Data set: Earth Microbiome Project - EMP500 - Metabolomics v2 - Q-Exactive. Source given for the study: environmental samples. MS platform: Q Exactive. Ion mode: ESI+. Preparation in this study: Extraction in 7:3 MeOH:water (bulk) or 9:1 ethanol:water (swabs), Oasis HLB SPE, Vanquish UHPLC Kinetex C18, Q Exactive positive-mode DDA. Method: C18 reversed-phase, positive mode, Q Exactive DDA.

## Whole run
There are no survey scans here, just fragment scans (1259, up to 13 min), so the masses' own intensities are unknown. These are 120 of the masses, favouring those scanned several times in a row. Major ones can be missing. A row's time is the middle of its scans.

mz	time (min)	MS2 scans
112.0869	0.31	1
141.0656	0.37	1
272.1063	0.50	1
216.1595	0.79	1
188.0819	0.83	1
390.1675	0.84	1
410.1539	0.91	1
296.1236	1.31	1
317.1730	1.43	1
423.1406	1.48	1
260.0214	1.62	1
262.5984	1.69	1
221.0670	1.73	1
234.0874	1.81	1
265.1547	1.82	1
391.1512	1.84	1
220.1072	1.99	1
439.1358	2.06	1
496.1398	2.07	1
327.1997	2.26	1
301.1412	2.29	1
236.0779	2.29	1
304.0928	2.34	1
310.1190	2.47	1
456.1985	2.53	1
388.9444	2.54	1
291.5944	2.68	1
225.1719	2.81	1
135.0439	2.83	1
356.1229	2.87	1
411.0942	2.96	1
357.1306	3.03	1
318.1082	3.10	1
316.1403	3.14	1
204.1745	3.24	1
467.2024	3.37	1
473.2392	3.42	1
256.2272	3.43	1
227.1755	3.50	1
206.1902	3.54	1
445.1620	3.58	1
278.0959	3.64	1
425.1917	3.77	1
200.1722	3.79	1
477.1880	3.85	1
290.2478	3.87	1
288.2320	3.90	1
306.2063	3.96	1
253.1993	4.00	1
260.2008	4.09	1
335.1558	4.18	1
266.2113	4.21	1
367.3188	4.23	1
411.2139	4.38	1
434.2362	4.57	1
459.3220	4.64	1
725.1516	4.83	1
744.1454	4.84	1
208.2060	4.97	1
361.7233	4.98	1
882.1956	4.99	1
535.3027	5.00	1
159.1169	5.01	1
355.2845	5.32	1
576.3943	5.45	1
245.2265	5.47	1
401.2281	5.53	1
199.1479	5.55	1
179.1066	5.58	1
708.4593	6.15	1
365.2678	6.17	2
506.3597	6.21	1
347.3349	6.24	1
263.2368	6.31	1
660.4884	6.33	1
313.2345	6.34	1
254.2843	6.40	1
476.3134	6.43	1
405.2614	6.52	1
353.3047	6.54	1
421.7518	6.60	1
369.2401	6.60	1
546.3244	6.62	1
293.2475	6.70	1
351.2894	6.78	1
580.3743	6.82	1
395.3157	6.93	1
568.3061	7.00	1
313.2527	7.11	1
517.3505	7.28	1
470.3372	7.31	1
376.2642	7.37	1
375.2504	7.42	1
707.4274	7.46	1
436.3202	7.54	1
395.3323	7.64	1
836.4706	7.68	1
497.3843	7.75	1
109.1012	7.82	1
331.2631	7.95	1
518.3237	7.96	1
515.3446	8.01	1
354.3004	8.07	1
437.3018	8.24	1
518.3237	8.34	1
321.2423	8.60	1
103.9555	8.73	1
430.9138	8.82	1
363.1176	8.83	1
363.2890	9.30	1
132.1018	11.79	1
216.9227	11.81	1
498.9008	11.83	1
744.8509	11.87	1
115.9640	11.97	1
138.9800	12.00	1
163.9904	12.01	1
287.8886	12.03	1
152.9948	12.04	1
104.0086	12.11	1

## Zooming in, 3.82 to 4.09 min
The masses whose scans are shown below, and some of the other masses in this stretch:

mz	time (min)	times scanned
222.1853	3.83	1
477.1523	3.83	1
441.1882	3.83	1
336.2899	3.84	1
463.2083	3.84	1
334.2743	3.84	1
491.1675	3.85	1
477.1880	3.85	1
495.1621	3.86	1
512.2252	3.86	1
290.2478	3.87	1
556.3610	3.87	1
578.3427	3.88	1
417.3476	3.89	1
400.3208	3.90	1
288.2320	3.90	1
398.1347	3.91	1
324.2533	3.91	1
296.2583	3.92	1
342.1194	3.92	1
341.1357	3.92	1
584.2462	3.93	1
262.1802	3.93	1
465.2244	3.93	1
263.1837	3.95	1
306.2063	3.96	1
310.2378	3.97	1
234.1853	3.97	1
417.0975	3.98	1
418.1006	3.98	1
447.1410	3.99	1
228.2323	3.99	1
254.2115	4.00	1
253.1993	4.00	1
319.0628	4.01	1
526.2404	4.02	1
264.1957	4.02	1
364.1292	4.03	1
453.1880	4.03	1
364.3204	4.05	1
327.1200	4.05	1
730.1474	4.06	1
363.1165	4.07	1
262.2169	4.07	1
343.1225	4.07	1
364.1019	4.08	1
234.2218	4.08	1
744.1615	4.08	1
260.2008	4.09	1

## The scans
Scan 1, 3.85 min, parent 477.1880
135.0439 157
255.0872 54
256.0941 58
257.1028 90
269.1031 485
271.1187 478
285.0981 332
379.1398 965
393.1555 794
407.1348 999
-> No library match. No formula scored well.

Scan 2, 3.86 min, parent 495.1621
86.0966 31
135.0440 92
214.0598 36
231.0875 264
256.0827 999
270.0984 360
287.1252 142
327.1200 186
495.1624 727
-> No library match. No formula scored well.

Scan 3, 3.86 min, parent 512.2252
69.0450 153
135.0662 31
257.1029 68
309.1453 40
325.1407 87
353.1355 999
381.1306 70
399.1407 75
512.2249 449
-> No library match. Formula candidates: C24H30N7O6+, score 0.10. Low-mass fragments fit 69.0450 C3H5N2+.

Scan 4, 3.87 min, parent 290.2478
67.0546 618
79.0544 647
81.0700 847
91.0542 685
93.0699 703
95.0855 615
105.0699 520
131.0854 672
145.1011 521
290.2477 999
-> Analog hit: Dihydrotestosterone | CC12CCC3C(CCC4CC(=O)CCC43C)C1CCC2O | [M+H]+ | delta -0.9840 | +HN -O. Likely C19H31NO, observed as [M+H]+. Likely change: O replaced by NH (such as acid to amide).
Peak assignments: 290.2477: precursor | 145.1011: C11H13+ | 131.0854: C10H11+ | 105.0699: C8H9+ | 95.0855: C7H11+ | 93.0699: C7H9+ | 91.0542: C7H7+ | 81.0700: C6H9+ | 79.0544: C6H7+ | 67.0546: C5H7+

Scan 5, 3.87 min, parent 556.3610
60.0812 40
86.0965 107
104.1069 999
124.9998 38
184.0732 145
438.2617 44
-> Tentatively the lipid LPC 18:0;O2 (C26H54NO9P, [M+H]+). (p = 0.76).
Peak assignments: 438.2617: C20H41NO7P+ | 184.0732: C5H15NO4P+ | 104.1069: C5H14NO+ | 86.0965: C5H12N+

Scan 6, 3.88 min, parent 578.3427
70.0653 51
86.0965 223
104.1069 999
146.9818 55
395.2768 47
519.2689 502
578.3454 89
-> Appears at about the same time as scan 5, and the two masses fit one molecule, C26H54NO9P, as [M+H]+ there and [M+Na]+ here. Tentatively the lipid LPC 18:0;O2 (C26H54NO9P, [M+Na]+). (p = 0.61).
Peak assignments: 578.3454: precursor | 519.2689: C23H45NaO9P+ loss of C3H9N | 395.2768: C21H40NaO5+ | 146.9818: C2H5NaO4P+ | 104.1069: C5H14NO+ | 86.0965: C5H12N+ | 70.0653: C4H8N+

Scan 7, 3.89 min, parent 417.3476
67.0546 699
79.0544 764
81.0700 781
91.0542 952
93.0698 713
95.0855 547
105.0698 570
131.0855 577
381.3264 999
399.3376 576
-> Ion formula probably C26H45N2O2+. (p = 0.78).
Peak assignments: 399.3376: C26H43N2O+ loss of H2O | 381.3264: C26H41N2+ loss of 2 H2O | 131.0855: C10H11+ | 105.0698: C8H9+ | 95.0855: C7H11+ | 93.0698: C7H9+ | 91.0542: C7H7+ | 81.0700: C6H9+ | 79.0544: C6H7+ | 67.0546: C5H7+

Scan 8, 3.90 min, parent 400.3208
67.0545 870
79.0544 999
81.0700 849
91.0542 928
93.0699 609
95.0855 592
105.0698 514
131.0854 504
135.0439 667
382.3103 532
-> Composition C26H42NO2+; not identified further. (p = 0.99).
Peak assignments: 382.3103: C26H40NO+ loss of H2O | 135.0439: C8H7O2+ | 131.0854: C10H11+ | 105.0698: C8H9+ | 95.0855: C7H11+ | 93.0699: C7H9+ | 91.0542: C7H7+ | 81.0700: C6H9+ | 79.0544: C6H7+ | 67.0545: C5H7+

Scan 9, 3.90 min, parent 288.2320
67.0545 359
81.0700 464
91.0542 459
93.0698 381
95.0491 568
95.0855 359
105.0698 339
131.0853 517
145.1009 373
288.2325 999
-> Composition C19H30NO+; not identified further. (p = 0.98).
Peak assignments: 288.2325: precursor | 145.1009: C11H13+ | 131.0853: C10H11+ | 105.0698: C8H9+ | 95.0855: C7H11+ | 95.0491: C6H7O+ | 93.0698: C7H9+ | 91.0542: C7H7+ | 81.0700: C6H9+ | 67.0545: C5H7+

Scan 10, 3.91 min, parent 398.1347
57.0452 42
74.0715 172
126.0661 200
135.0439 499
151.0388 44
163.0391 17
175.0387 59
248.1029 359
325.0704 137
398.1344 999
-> Ion formula probably C20H20N3O6+. Another ion of the same compound would help confirm this. (p = 0.78).
Peak assignments: 398.1344: precursor | 325.0704: C18H13O6+ loss of C2H7N3 | 248.1029: C12H14N3O3+ | 175.0387: C10H7O3+ | 151.0388: C8H7O3+ | 135.0439: C8H7O2+ | 126.0661: C5H8N3O+ | 57.0452: C2H5N2+

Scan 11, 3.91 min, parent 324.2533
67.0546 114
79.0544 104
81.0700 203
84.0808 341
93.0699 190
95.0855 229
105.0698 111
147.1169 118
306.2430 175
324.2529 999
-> Composition C19H34NO3+; not identified further. (p = 0.99).
Peak assignments: 324.2529: precursor | 306.2430: C19H32NO2+ loss of H2O | 147.1169: C11H15+ | 105.0698: C8H9+ | 95.0855: C7H11+ | 93.0699: C7H9+ | 84.0808: C5H10N+ | 81.0700: C6H9+ | 79.0544: C6H7+ | 67.0546: C5H7+

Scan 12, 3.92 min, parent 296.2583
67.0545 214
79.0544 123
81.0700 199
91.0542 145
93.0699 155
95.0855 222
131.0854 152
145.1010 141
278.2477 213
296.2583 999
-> Composition C18H34NO2+; not identified further. (p = 0.99).
Peak assignments: 296.2583: precursor | 278.2477: C18H32NO+ loss of H2O | 145.1010: C11H13+ | 131.0854: C10H11+ | 95.0855: C7H11+ | 93.0699: C7H9+ | 91.0542: C7H7+ | 81.0700: C6H9+ | 79.0544: C6H7+ | 67.0545: C5H7+

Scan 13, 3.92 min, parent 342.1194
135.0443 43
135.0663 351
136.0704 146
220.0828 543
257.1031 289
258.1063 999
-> Ion C16H16N5O4+, likely [M+H]+ of C16H15N5O4; structure open. (p = 0.75).
Peak assignments: 257.1031: C13H13N4O2+ loss of C3H3NO2 | 220.0828: C9H10N5O2+ | 135.0663: C6H7N4+ | 135.0443: C8H7O2+

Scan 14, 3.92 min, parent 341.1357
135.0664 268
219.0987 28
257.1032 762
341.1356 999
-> Ion C16H17N6O3+, likely [M+H]+ of C16H16N6O3; structure open. (p = 0.74).
Peak assignments: 341.1356: precursor | 257.1032: C13H13N4O2+ loss of C3H4N2O | 135.0664: C6H7N4+
Candidates for C16H16N6O3 [M+H]+, with the chance of each: clathridimine, CN1C(=N)NC(=Nc2nc(Cc3ccc4c(c3)OCO4)cn2C)C1=O 0.14 | Cc1noc(CNc2ncc(Cc3ccc4c(c3)OCO4)c(N)n2)n1 (in silico) 0.05 | something else 0.81

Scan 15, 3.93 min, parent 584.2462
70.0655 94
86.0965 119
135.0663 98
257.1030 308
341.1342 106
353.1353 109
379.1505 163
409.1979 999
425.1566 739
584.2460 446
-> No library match. No formula scored well. Low-mass fragments fit 135.0663 C6H7N4+, 86.0965 C5H12N+, 70.0655 C4H8N+.

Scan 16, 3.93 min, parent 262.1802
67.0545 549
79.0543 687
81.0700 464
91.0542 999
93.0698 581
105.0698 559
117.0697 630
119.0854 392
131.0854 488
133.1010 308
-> Composition C16H24NO2+; not identified further. (p = 0.99).
Peak assignments: 133.1010: C10H13+ | 131.0854: C10H11+ | 119.0854: C9H11+ | 117.0697: C9H9+ | 105.0698: C8H9+ | 93.0698: C7H9+ | 91.0542: C7H7+ | 81.0700: C6H9+ | 79.0543: C6H7+ | 67.0545: C5H7+

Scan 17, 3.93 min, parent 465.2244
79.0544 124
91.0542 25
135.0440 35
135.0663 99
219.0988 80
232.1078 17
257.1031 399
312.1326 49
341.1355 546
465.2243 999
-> Ion formula probably C24H29N6O4+. (p = 0.51).
Peak assignments: 465.2243: precursor | 341.1355: C16H17N6O3+ | 257.1031: C13H13N4O2+ | 219.0988: C9H11N6O+ | 135.0663: C6H7N4+ | 135.0440: C8H7O2+ | 91.0542: C7H7+ | 79.0544: C6H7+

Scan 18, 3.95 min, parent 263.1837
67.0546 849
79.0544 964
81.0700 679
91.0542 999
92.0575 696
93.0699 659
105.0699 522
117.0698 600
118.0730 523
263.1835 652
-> Composition C16H24NO2+; not identified further. The selected precursor is its M+1 isotope peak. (p = 0.91)

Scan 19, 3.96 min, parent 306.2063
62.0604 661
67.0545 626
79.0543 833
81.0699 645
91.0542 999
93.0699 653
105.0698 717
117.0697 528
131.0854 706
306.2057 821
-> Composition C18H28NO3+; not identified further. (p = 0.99).
Peak assignments: 306.2057: precursor | 131.0854: C10H11+ | 117.0697: C9H9+ | 105.0698: C8H9+ | 93.0699: C7H9+ | 91.0542: C7H7+ | 81.0699: C6H9+ | 79.0543: C6H7+ | 67.0545: C5H7+ | 62.0604: C2H8NO+

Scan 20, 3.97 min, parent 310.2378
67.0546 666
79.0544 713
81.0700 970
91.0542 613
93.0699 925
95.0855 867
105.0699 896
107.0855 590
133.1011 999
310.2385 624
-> Composition C18H32NO3+; not identified further. (p = 1.00).
Peak assignments: 310.2385: precursor | 133.1011: C10H13+ | 107.0855: C8H11+ | 105.0699: C8H9+ | 95.0855: C7H11+ | 93.0699: C7H9+ | 91.0542: C7H7+ | 81.0700: C6H9+ | 79.0544: C6H7+ | 67.0546: C5H7+

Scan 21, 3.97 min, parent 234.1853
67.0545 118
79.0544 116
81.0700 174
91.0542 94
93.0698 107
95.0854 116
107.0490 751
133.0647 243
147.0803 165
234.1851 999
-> Composition C15H24NO+; not identified further. (p = 1.00).
Peak assignments: 234.1851: precursor | 147.0803: C10H11O+ loss of C5H13N | 133.0647: C9H9O+ | 107.0490: C7H7O+ | 95.0854: C7H11+ | 93.0698: C7H9+ | 91.0542: C7H7+ | 81.0700: C6H9+ | 79.0544: C6H7+ | 67.0545: C5H7+

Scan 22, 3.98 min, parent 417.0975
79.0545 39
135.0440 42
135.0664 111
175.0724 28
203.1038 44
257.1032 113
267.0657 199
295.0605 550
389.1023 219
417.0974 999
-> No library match. Formula candidates: C17H17N6O5S+, score 0.13. Mass differences fit CO to 389.1023. Low-mass fragments fit 135.0664 C6H7N4+, 79.0545 C6H7+.

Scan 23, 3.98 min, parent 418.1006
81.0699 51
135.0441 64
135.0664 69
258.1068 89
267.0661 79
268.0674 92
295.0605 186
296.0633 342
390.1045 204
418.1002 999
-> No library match. No formula scored well. Mass differences fit CO to 390.1045. Low-mass fragments fit 135.0664 C6H7N4+, 81.0699 C6H9+.

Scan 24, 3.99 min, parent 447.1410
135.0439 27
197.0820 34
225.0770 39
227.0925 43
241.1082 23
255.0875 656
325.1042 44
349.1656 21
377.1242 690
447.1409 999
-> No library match. No formula scored well.

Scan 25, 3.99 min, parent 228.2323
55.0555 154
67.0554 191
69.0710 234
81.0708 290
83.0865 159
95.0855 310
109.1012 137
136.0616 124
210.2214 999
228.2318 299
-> Composition C14H30NO+; not identified further. Another ion of the same compound would help confirm this. (p = 0.98).
Peak assignments: 228.2318: precursor | 210.2214: C14H28N+ loss of H2O | 109.1012: C8H13+ | 95.0855: C7H11+ | 83.0865: C6H11+ | 81.0708: C6H9+

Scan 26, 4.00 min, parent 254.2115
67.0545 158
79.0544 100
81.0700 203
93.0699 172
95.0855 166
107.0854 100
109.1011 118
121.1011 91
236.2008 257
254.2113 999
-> Composition C15H28NO2+; not identified further. (p = 1.00).
Peak assignments: 254.2113: precursor | 236.2008: C15H26NO+ loss of H2O | 121.1011: C9H13+ | 109.1011: C8H13+ | 107.0854: C8H11+ | 95.0855: C7H11+ | 93.0699: C7H9+ | 81.0700: C6H9+ | 79.0544: C6H7+ | 67.0545: C5H7+

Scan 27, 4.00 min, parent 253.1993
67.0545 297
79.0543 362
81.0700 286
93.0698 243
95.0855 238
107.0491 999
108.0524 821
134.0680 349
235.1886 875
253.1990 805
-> Composition C15H26NO2+; not identified further. The selected precursor is its M+1 isotope peak.

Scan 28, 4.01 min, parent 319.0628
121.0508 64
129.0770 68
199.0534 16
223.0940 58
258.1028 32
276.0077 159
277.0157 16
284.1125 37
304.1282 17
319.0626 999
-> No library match. No formula scored well. Mass differences fit C3H6 to 277.0157.

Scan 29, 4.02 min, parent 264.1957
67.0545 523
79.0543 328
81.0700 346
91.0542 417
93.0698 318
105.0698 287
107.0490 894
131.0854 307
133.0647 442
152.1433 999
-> Composition C16H26NO2+; not identified further. (p = 0.99).
Peak assignments: 152.1433: C10H18N+ | 133.0647: C9H9O+ | 131.0854: C10H11+ | 107.0490: C7H7O+ | 105.0698: C8H9+ | 93.0698: C7H9+ | 91.0542: C7H7+ | 81.0700: C6H9+ | 79.0543: C6H7+ | 67.0545: C5H7+

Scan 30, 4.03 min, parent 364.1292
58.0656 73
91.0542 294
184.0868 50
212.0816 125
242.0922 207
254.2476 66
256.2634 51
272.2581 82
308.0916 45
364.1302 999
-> Ion C20H18N3O4+, likely [M+H]+ of C20H17N3O4; structure open. (p = 0.84).
Peak assignments: 364.1302: precursor | 308.0916: C18H14NO4+ loss of C2H4N2 | 242.0922: C13H12N3O2+ | 212.0816: C12H10N3O+ | 184.0868: C11H10N3+ | 91.0542: C7H7+ | 58.0656: C3H8N+

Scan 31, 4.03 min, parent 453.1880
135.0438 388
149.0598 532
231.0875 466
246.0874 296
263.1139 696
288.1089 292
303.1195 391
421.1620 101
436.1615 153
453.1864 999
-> Ion C22H25N6O5+, likely [M+H]+ of C22H24N6O5; structure open. (p = 0.91).
Peak assignments: 453.1864: precursor | 436.1615: C22H22N5O5+ loss of NH3 | 421.1620: C21H21N6O4+ loss of CH4O | 303.1195: C13H15N6O3+ | 288.1089: C13H14N5O3+ | 263.1139: C12H15N4O3+ | 246.0874: C12H12N3O3+ | 231.0875: C11H11N4O2+ | 149.0598: C9H9O2+ | 135.0438: C8H7O2+

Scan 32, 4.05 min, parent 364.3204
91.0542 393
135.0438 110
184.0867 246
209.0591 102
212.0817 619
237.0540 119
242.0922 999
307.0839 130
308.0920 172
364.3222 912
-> Ion formula probably C23H42NO2+. This spectrum alone may not be enough to confirm it.

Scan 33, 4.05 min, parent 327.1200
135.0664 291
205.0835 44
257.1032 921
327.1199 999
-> Ion formula probably C17H20NaO5+. Another ion of the same compound would help confirm this.

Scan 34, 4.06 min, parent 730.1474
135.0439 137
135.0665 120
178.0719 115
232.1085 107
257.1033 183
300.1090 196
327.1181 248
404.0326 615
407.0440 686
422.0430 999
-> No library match. No formula scored well. Low-mass fragments fit 135.0665 C6H7N4+.

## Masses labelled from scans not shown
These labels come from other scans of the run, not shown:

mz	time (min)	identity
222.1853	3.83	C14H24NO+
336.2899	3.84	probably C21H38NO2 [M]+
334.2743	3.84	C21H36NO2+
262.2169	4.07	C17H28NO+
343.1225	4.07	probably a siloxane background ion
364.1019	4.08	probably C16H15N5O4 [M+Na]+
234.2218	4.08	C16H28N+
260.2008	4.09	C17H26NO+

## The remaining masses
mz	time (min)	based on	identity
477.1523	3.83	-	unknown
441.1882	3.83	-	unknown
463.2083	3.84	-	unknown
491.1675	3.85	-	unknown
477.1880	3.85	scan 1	unknown
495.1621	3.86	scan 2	unknown
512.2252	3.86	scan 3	unknown
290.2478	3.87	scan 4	probably C19H31NO [M+H]+
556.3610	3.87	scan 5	tentatively LPC 18:0;O2, C26H54NO9P [M+H]+
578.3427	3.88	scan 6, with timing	probably [M+Na]+ of the molecule that gives 556.3610 (tentatively LPC 18:0;O2)
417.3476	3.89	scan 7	tentatively C26H45N2O2+
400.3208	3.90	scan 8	C26H42NO2+
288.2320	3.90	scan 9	C19H30NO+
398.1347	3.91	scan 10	tentatively C20H20N3O6+
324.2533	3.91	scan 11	C19H34NO3+
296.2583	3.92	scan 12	C18H34NO2+
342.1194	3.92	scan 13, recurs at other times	probably C16H15N5O4 [M+H]+ (perhaps background, or a peak's tail)
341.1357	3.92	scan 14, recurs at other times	probably C16H16N6O3 [M+H]+ (perhaps background, or a peak's tail)
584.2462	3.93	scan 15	unknown
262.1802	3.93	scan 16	C16H24NO2+
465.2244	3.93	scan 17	tentatively C24H29N6O4+
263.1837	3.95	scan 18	perhaps an isotope peak of C16H24NO2+
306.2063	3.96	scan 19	C18H28NO3+
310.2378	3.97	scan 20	C18H32NO3+
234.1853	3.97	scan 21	C15H24NO+
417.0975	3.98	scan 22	unknown
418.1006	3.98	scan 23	unknown
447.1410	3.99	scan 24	unknown
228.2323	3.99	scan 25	probably C14H30NO+
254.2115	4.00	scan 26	C15H28NO2+
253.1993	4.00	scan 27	perhaps an isotope peak of C15H26NO2+
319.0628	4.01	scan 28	unknown
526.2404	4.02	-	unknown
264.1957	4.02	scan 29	C16H26NO2+
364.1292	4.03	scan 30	probably C20H17N3O4 [M+H]+
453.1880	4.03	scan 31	probably C22H24N6O5 [M+H]+
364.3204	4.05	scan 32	tentatively C23H42NO2+
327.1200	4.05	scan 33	tentatively C17H20NaO5+
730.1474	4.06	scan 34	unknown
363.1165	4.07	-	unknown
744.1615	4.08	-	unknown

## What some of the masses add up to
- At 3.87 min, 2 masses probably come from one molecule, tentatively LPC 18:0;O2 (C26H54NO9P): 556.3610 [M+H]+ and 578.3427 [M+Na]+.